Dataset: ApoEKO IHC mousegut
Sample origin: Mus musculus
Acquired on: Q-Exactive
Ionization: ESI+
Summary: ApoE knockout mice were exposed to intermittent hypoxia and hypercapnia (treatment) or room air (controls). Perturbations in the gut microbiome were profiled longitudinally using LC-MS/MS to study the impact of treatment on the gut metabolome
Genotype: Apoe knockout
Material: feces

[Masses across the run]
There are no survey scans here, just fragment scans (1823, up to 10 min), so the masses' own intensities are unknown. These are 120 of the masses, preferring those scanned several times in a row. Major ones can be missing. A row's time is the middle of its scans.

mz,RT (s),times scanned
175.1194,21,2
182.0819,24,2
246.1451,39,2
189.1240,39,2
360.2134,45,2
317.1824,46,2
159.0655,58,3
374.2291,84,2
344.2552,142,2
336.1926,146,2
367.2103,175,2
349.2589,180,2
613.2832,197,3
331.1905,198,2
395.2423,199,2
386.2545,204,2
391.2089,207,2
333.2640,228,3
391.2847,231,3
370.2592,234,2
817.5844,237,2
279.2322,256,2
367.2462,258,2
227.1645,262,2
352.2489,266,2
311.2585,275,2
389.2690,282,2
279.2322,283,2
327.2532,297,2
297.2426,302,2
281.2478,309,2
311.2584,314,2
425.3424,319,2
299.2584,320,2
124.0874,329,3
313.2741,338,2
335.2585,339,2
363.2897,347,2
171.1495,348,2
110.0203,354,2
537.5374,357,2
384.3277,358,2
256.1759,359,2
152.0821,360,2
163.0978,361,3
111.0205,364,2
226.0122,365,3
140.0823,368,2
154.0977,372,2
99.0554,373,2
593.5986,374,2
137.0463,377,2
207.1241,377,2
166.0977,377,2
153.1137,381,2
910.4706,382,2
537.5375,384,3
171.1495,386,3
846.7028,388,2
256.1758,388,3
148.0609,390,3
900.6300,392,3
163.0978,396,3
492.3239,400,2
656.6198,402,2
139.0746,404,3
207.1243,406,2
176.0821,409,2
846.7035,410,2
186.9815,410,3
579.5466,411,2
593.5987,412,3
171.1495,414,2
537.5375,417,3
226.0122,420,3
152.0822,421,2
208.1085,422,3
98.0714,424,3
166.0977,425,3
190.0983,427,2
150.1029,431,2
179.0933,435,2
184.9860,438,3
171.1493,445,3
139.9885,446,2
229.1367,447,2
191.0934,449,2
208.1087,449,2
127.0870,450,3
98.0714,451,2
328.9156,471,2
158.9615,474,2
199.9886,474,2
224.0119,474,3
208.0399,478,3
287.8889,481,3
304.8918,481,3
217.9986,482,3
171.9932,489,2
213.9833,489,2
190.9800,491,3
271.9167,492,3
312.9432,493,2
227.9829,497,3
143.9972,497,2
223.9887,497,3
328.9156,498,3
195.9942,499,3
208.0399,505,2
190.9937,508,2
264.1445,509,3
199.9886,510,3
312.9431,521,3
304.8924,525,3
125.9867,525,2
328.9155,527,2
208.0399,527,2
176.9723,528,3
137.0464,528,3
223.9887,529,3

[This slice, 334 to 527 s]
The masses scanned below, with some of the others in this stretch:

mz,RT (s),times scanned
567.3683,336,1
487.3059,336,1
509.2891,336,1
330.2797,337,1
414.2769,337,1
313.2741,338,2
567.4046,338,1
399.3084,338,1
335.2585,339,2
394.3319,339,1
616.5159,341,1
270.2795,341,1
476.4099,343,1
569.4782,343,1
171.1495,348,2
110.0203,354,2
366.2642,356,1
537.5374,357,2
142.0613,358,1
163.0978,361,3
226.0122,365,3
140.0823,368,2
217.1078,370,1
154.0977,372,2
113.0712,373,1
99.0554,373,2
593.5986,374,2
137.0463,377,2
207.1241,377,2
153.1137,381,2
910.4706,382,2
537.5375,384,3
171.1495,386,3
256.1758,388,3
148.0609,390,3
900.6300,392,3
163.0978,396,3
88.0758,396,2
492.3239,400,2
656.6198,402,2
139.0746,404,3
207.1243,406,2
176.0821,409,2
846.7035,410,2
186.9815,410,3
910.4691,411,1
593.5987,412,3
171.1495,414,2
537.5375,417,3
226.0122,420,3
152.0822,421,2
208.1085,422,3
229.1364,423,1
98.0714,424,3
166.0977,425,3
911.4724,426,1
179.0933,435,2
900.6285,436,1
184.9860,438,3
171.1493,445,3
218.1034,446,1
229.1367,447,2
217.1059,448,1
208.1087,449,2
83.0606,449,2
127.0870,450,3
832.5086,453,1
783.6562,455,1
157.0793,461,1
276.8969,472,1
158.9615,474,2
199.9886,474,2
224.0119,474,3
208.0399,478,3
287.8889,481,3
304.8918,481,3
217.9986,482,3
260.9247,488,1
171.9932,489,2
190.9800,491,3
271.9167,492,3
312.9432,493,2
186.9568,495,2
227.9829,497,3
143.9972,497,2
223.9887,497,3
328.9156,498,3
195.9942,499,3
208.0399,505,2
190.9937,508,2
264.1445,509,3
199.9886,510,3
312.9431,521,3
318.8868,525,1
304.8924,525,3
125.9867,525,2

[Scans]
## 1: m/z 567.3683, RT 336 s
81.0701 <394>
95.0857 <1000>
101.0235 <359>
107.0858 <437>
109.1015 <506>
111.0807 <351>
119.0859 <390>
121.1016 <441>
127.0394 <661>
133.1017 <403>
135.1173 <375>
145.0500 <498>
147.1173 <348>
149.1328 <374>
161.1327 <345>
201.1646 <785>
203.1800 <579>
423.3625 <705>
Formula candidates: C35H51O6+ 0.87. Assuming C35H51O6+: assigned ions: 423.3625 C30H47O+, 203.1800 C15H23+, 201.1646 C15H21+, 161.1327 C12H17+, 149.1328 C11H17+, 147.1173 C11H15+, 145.0500 C6H9O4+, 135.1173 C10H15+, 133.1017 C10H13+, 127.0394 C6H7O3+, 121.1016 C9H13+, 119.0859 C9H11+, 111.0807 C7H11O+, 109.1015 C8H13+, 107.0858 C8H11+, 101.0235 C4H5O3+, 95.0857 C7H11+, 81.0701 C6H9+.

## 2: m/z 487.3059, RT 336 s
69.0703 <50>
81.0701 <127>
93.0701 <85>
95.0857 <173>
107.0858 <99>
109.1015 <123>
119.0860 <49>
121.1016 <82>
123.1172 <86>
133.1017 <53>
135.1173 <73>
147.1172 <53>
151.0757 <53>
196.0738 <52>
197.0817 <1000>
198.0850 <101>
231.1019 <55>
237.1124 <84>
The ion is C29H43O6+.
Assigned peaks: 237.1124: C13H17O4+; 231.1019: C14H15O3+; 197.0817: C10H13O4+; 151.0757: C9H11O2+; 147.1172: C11H15+; 135.1173: C10H15+; 133.1017: C10H13+; 123.1172: C9H15+; 121.1016: C9H13+; 119.0860: C9H11+; 109.1015: C8H13+; 107.0858: C8H11+; 95.0857: C7H11+; 93.0701: C7H9+; 81.0701: C6H9+; 69.0703: C5H9+

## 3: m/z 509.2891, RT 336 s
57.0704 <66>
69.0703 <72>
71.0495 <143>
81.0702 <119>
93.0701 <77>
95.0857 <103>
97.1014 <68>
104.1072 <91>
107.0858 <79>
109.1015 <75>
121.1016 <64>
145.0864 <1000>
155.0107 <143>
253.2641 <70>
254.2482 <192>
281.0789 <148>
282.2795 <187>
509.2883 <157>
The ion is C29H42NaO6+. This ion alone may not settle the call.
Assigned peaks: 509.2883: C29H42NaO6+ precursor; 281.0789: C15H14NaO4+; 145.0864: C7H13O3+; 121.1016: C9H13+; 109.1015: C8H13+; 107.0858: C8H11+; 97.1014: C7H13+; 95.0857: C7H11+; 93.0701: C7H9+; 81.0702: C6H9+; 71.0495: C4H7O+; 69.0703: C5H9+; 57.0704: C4H9+

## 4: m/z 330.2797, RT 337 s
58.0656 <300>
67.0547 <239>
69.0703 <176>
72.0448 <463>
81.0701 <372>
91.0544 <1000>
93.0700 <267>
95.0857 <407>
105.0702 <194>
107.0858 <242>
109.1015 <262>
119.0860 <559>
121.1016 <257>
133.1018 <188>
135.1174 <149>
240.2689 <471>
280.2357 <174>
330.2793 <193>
The ion is C22H36NO+.
Assigned peaks: 330.2793: C22H36NO+ precursor; 135.1174: C10H15+; 133.1018: C10H13+; 121.1016: C9H13+; 119.0860: C9H11+; 109.1015: C8H13+; 107.0858: C8H11+; 105.0702: C8H9+; 95.0857: C7H11+; 93.0700: C7H9+; 91.0544: C7H7+; 81.0701: C6H9+; 72.0448: C3H6NO+; 69.0703: C5H9+; 67.0547: C5H7+; 58.0656: C3H8N+

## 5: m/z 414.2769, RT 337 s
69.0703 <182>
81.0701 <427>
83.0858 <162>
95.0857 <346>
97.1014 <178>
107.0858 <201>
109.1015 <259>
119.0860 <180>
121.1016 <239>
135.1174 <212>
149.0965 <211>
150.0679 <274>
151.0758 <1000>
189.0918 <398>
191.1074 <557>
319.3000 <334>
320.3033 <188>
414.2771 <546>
Fragments with one fitting formula: 149.0965 C10H13O+, 135.1174 C10H15+, 121.1016 C9H13+, 119.0860 C9H11+, 109.1015 C8H13+, 107.0858 C8H11+, 97.1014 C7H13+, 95.0857 C7H11+, 83.0858 C6H11+, 81.0701 C6H9+, 69.0703 C5H9+. Formula candidates: C22H41NO4P+ 0.32.

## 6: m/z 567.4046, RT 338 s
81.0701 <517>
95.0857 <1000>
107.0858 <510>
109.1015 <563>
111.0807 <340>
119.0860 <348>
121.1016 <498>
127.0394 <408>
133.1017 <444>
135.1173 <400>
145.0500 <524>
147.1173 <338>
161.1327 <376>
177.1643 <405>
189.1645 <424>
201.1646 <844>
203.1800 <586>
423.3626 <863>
The ion is C36H55O5+.
Assigned peaks: 423.3626: C30H47O+; 203.1800: C15H23+; 201.1646: C15H21+; 189.1645: C14H21+; 177.1643: C13H21+; 161.1327: C12H17+; 147.1173: C11H15+; 145.0500: C6H9O4+; 135.1173: C10H15+; 133.1017: C10H13+; 127.0394: C6H7O3+; 121.1016: C9H13+; 119.0860: C9H11+; 111.0807: C7H11O+; 109.1015: C8H13+; 107.0858: C8H11+; 95.0857: C7H11+; 81.0701: C6H9+

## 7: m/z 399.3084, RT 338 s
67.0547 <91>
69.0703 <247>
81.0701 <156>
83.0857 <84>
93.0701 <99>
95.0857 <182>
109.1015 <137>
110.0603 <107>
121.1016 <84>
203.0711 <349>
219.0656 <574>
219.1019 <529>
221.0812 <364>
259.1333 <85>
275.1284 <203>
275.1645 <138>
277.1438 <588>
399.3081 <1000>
Tentative composition C21H44NaO5+. This ion alone may not settle the call.

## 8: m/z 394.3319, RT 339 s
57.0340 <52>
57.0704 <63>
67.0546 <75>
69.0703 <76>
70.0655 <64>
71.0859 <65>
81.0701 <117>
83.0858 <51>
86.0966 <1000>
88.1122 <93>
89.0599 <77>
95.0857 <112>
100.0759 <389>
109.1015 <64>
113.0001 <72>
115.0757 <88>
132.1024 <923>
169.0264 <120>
Tentative: FA 18:2 amide of leucine (C24H43NO3, [M+H]+).
Assigned peaks: 132.1024: C6H14NO2+; 109.1015: C8H13+; 95.0857: C7H11+; 88.1122: C5H14N+; 86.0966: C5H12N+; 83.0858: C6H11+; 81.0701: C6H9+; 71.0859: C5H11+; 69.0703: C5H9+; 67.0546: C5H7+; 57.0704: C4H9+

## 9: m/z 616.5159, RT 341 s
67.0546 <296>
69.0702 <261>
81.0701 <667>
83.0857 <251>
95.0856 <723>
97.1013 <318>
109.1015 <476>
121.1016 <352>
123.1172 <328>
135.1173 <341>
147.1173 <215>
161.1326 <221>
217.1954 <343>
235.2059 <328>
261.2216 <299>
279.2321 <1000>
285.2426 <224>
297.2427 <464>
The ion is C35H70NO7+.
Assigned peaks: 297.2427: C18H33O3+; 285.2426: C17H33O3+; 279.2321: C18H31O2+; 261.2216: C18H29O+; 235.2059: C16H27O+; 217.1954: C16H25+; 161.1326: C12H17+; 147.1173: C11H15+; 135.1173: C10H15+; 123.1172: C9H15+; 121.1016: C9H13+; 109.1015: C8H13+; 97.1013: C7H13+; 95.0856: C7H11+; 83.0857: C6H11+; 81.0701: C6H9+; 69.0702: C5H9+; 67.0546: C5H7+

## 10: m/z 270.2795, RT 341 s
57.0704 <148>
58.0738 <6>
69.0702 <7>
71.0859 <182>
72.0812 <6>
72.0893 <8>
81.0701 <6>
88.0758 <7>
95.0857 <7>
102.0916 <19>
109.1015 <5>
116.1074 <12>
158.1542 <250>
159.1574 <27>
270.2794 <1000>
Ion C17H36NO+, likely [M+H]+ of C17H35NO; structure open.
Assigned peaks: 270.2794: C17H36NO+ precursor; 158.1542: C9H20NO+; 116.1074: C6H14NO+; 102.0916: C5H12NO+; 71.0859: C5H11+; 57.0704: C4H9+
Candidates for C17H35NO [M+H]+, with the chance of each: N,N-bis(2-ethylhexyl)formamide, CCCCC(CC)CN(C=O)CC(CC)CCCC, p=0.28; N,N-dioctylformamide, CCCCCCCCN(C=O)CCCCCCCC, p=0.06; N-octylnonanamide, CCCCCCCCNC(=O)CCCCCCCC, p=0.04; none of these, p=0.62

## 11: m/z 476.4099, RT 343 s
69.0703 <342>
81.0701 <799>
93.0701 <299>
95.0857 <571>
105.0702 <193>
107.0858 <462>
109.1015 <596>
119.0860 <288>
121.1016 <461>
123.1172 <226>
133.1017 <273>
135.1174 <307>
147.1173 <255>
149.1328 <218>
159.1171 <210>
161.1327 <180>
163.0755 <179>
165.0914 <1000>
The ion is C30H54NO3+.
Assigned peaks: 165.0914: C10H13O2+; 163.0755: C10H11O2+; 161.1327: C12H17+; 159.1171: C12H15+; 149.1328: C11H17+; 147.1173: C11H15+; 135.1174: C10H15+; 133.1017: C10H13+; 123.1172: C9H15+; 121.1016: C9H13+; 119.0860: C9H11+; 109.1015: C8H13+; 107.0858: C8H11+; 105.0702: C8H9+; 95.0857: C7H11+; 93.0701: C7H9+; 81.0701: C6H9+; 69.0703: C5H9+

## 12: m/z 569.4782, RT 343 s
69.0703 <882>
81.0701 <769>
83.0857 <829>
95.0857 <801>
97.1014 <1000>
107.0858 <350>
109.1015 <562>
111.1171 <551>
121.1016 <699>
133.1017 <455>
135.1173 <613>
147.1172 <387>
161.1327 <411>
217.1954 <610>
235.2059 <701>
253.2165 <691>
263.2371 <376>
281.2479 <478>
Tentative composition C34H65O6+.
Assigned peaks: 281.2479: C18H33O2+; 263.2371: C18H31O+; 253.2165: C16H29O2+; 235.2059: C16H27O+; 217.1954: C16H25+; 161.1327: C12H17+; 147.1172: C11H15+; 135.1173: C10H15+; 133.1017: C10H13+; 121.1016: C9H13+; 111.1171: C8H15+; 109.1015: C8H13+; 107.0858: C8H11+; 97.1014: C7H13+; 95.0857: C7H11+; 83.0857: C6H11+; 81.0701: C6H9+; 69.0703: C5H9+

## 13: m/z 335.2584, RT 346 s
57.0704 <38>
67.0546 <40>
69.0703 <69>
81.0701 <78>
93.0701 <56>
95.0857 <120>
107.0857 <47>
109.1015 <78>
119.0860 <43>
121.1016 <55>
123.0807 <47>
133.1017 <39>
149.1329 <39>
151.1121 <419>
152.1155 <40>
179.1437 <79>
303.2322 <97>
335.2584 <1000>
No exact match. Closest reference: FA 18:3;O ([M+H-H2O]+ 277.2162), shifted by +58.0419 (+C3H6O). That gives C21H35O3+. The scaffold is a hypothesis.
Assigned peaks: 335.2584: C21H35O3+ precursor; 179.1437: C12H19O+; 151.1121: C10H15O+; 149.1329: C11H17+; 133.1017: C10H13+; 123.0807: C8H11O+; 121.1016: C9H13+; 119.0860: C9H11+; 109.1015: C8H13+; 107.0857: C8H11+; 95.0857: C7H11+; 93.0701: C7H9+; 81.0701: C6H9+; 69.0703: C5H9+; 67.0546: C5H7+; 57.0704: C4H9+

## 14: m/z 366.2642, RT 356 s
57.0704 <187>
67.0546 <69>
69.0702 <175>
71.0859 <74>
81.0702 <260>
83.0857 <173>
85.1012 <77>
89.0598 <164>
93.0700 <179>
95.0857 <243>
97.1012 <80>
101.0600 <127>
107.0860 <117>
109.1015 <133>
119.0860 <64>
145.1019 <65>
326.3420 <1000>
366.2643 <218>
The ion is C21H36NO4+.
Assigned peaks: 366.2643: C21H36NO4+ precursor; 145.1019: C11H13+; 119.0860: C9H11+; 109.1015: C8H13+; 107.0860: C8H11+; 101.0600: C5H9O2+; 97.1012: C7H13+; 95.0857: C7H11+; 93.0700: C7H9+; 85.1012: C6H13+; 83.0857: C6H11+; 81.0702: C6H9+; 71.0859: C5H11+; 69.0702: C5H9+; 67.0546: C5H7+; 57.0704: C4H9+

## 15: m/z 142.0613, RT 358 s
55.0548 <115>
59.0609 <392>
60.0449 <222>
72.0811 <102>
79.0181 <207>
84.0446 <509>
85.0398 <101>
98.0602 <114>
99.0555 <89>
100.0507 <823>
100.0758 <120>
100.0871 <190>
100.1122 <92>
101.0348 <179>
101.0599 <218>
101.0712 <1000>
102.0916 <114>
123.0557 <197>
Tentative composition C5H8N3O2+.
Assigned peaks: 101.0348: C3H5N2O2+ (loss of C2H3N); 100.0507: C3H6N3O+ (loss of C2H2O); 99.0555: C4H7N2O+ (loss of HNCO); 85.0398: C3H5N2O+ (loss of C2H3NO); 84.0446: C4H6NO+ (loss of CH2N2O); 60.0449: C2H6NO+ (loss of C3H2N2O); 59.0609: C2H7N2+ (loss of C3HNO2); 55.0548: C4H7+ (loss of CHN3O2)

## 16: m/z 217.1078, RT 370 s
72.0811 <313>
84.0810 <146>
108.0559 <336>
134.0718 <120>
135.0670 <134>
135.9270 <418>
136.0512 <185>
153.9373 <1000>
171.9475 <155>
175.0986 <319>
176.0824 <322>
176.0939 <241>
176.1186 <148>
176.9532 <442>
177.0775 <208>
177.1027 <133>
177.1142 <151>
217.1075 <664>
Neutral losses: C2H2O to 175.0986. Fragments with one fitting formula: 135.0670 C6H7N4+, 134.0718 C7H8N3+, 108.0559 C5H6N3+, 84.0810 C5H10N+, 72.0811 C4H10N+.

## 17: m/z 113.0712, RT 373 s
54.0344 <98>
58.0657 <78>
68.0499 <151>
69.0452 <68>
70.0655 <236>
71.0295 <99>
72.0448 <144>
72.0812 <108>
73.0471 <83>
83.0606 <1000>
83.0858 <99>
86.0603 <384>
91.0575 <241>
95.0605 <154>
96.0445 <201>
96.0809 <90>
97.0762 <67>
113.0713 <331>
Ion C5H9N2O+, likely [M+H]+ of C5H8N2O; structure open.
Assigned peaks: 113.0713: C5H9N2O+ precursor; 96.0445: C5H6NO+ (loss of NH3); 95.0605: C5H7N2+ (loss of H2O); 86.0603: C4H8NO+ (loss of HCN); 83.0606: C4H7N2+ (loss of CH2O); 72.0448: C3H6NO+ (loss of C2H3N); 70.0655: C4H8N+ (loss of HNCO); 69.0452: C3H5N2+ (loss of C2H4O); 68.0499: C4H6N+ (loss of CH3NO); 58.0657: C3H8N+ (loss of C2HNO); 54.0344: C3H4N+ (loss of C2H5NO)

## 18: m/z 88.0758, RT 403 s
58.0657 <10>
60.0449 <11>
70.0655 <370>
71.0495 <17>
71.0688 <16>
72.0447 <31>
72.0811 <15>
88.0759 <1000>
The ion is C4H10NO+. A better scan would help confirm this.
Assigned peaks: 88.0759: C4H10NO+ precursor; 72.0447: C3H6NO+ (loss of CH4); 71.0495: C4H7O+ (loss of NH3); 70.0655: C4H8N+ (loss of H2O)

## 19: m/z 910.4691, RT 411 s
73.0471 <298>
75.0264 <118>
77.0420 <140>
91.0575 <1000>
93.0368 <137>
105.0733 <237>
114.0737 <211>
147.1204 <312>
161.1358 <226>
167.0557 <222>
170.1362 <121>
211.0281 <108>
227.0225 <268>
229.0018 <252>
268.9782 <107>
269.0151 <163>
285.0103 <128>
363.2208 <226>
Not annotated.

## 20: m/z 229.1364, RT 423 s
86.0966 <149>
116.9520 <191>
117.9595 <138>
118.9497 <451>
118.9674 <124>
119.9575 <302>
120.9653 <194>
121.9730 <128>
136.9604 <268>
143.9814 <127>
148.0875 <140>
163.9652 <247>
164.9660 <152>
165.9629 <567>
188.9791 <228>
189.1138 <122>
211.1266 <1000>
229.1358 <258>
Neutral losses: H2O to 211.1266. Fragments with one fitting formula: 86.0966 C5H12N+.

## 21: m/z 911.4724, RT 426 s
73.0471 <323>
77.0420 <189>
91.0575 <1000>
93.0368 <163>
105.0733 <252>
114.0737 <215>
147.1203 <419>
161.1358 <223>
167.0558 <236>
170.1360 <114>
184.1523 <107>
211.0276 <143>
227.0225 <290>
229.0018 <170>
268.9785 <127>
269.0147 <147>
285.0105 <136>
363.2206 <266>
Unknown.

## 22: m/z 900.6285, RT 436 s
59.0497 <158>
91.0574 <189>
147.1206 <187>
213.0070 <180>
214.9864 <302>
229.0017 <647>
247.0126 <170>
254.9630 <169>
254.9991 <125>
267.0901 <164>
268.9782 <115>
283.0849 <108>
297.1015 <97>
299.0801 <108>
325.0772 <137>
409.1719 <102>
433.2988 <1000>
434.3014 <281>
Fragments with one fitting formula: 59.0497 C3H7O+.

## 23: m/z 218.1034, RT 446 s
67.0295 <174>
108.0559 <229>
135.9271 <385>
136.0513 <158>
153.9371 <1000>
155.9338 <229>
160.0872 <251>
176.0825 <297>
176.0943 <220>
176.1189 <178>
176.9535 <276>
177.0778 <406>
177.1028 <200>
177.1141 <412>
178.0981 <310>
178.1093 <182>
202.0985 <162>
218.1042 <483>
Neutral losses: C2H2O to 176.0943. Fragments with one fitting formula: 160.0872 C9H10N3+, 108.0559 C5H6N3+, 67.0295 C3H3N2+.

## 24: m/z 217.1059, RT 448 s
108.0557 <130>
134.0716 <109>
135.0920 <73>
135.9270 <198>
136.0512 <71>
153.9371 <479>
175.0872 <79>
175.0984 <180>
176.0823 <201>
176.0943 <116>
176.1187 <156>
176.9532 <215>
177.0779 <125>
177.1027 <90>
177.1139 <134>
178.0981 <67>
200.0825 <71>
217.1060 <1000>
Fragments with one fitting formula: 135.0920 C8H11N2+, 134.0716 C7H8N3+, 108.0557 C5H6N3+.

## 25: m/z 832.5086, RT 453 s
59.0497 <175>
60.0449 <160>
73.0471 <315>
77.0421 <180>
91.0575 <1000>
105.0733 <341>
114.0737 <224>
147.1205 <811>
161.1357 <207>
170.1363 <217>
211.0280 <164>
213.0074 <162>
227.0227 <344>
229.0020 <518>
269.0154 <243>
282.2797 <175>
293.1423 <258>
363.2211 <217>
Fragments with one fitting formula: 60.0449 C2H6NO+, 59.0497 C3H7O+.

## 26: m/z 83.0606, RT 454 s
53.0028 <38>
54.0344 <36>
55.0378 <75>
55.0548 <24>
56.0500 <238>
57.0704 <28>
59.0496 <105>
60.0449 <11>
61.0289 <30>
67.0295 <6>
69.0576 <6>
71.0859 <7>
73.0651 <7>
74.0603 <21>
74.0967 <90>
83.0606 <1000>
Ion C4H7N2+, likely [M+H]+ of C4H6N2; structure open.

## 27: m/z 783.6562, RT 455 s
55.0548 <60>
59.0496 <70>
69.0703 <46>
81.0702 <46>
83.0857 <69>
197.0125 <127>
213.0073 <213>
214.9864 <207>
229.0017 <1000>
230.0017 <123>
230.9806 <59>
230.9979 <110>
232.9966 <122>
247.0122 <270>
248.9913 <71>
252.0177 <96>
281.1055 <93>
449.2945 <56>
Fragments with one fitting formula: 83.0857 C6H11+, 59.0496 C3H7O+, 55.0548 C4H7+.

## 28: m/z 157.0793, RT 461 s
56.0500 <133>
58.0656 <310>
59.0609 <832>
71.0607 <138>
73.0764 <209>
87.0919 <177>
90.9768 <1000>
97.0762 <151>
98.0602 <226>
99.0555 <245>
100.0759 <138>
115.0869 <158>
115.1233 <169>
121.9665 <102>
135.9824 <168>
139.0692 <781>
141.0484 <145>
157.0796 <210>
Neutral losses: H2O to 139.0692. Fragments with one fitting formula: 97.0762 C5H9N2+, 73.0764 C3H9N2+, 71.0607 C3H7N2+, 59.0609 C2H7N2+, 58.0656 C3H8N+, 56.0500 C3H6N+.

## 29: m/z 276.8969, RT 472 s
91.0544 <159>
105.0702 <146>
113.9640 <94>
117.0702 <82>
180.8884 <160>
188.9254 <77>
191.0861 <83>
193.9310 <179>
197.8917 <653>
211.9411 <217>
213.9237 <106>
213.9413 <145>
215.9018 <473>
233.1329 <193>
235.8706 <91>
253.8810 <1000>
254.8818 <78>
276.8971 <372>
Likely inorganic or metal-containing ion.

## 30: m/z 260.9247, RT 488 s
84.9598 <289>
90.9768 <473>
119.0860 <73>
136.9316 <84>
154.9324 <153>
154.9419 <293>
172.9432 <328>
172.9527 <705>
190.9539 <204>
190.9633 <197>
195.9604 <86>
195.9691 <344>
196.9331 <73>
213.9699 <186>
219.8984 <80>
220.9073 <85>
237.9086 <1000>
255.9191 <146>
Likely inorganic or metal-containing ion.

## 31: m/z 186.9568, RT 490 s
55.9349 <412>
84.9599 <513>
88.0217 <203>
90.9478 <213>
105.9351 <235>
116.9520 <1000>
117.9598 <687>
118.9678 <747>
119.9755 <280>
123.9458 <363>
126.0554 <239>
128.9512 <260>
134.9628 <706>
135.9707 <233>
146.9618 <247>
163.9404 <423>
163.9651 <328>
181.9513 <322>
Likely inorganic or metal-containing ion.

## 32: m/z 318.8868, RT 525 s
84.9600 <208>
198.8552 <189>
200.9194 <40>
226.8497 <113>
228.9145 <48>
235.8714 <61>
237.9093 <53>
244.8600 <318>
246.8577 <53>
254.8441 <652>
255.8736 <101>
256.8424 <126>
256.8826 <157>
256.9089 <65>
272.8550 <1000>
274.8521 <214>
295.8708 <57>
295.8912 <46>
Likely inorganic or metal-containing ion.

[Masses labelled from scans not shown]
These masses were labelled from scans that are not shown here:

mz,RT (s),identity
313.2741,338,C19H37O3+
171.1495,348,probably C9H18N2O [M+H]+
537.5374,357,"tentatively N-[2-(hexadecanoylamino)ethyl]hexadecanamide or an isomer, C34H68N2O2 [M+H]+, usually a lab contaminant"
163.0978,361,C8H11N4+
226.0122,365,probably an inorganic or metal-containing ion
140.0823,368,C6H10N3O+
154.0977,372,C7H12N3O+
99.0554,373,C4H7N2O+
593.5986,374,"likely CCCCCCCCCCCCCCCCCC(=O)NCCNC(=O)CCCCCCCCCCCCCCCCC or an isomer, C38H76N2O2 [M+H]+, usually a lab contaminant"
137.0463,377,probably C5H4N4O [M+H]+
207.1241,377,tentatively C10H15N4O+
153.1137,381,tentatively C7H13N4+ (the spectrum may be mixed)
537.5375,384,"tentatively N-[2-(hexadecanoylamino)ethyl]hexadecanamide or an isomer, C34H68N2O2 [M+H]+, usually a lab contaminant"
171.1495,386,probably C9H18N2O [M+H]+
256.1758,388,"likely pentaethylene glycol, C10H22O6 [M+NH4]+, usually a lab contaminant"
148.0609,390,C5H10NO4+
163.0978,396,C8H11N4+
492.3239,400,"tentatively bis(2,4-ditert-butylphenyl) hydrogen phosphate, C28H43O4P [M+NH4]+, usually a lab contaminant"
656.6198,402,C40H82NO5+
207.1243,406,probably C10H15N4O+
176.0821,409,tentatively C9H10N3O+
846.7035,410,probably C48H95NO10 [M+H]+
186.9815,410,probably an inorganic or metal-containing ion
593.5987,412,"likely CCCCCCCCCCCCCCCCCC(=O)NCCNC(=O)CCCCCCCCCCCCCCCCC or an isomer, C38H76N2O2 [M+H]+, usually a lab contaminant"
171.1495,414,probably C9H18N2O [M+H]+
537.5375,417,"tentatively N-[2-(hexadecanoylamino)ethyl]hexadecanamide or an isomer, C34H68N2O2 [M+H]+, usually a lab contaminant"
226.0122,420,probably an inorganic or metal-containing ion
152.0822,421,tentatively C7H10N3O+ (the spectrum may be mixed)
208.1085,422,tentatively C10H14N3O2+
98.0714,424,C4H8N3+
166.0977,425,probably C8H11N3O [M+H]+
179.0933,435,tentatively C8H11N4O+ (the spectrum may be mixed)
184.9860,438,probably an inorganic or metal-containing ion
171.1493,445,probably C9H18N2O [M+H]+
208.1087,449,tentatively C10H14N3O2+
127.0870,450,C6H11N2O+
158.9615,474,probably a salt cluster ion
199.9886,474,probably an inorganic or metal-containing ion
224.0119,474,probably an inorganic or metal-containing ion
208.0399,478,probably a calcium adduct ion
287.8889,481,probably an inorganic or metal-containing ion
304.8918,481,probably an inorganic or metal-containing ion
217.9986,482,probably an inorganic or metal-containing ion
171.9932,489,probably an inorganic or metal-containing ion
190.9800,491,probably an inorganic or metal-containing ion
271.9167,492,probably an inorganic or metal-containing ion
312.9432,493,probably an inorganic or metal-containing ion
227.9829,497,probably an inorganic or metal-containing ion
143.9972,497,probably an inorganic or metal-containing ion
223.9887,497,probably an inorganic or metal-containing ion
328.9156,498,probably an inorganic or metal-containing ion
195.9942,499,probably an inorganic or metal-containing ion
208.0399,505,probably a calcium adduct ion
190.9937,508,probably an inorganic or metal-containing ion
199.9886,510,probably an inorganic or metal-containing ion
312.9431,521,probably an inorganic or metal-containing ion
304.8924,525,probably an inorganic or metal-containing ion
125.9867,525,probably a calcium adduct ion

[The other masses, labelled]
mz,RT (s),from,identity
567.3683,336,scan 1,unassigned
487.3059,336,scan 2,C29H43O6+
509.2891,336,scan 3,probably C29H42NaO6+
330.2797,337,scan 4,C22H36NO+
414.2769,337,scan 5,unassigned
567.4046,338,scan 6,C36H55O5+
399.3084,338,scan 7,tentatively C21H44NaO5+
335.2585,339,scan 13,C21H35O3+
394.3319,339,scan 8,"tentatively FA 18:2 amide of leucine or an isomer, C24H43NO3 [M+H]+"
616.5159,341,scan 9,C35H70NO7+
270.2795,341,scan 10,probably C17H35NO [M+H]+
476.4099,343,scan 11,C30H54NO3+
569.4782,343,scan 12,tentatively C34H65O6+
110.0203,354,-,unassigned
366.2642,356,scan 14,C21H36NO4+
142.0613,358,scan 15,tentatively C5H8N3O2+
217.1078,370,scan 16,unassigned
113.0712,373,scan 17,probably C5H8N2O [M+H]+
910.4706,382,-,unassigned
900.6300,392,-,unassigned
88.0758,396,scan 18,probably C4H10NO+
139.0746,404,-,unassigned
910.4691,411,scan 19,unassigned
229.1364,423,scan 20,unassigned
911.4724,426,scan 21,unassigned
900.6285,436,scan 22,unassigned
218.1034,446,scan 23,unassigned
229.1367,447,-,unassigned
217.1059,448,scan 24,unassigned
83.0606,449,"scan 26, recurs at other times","probably C4H6N2 [M+H]+ (perhaps background, or a peak's tail)"
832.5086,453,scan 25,unassigned
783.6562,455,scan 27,unassigned
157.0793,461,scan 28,unassigned
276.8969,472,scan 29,probably an inorganic or metal-containing ion
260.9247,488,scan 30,probably an inorganic or metal-containing ion
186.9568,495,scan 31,probably an inorganic or metal-containing ion
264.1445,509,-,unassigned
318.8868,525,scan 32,probably an inorganic or metal-containing ion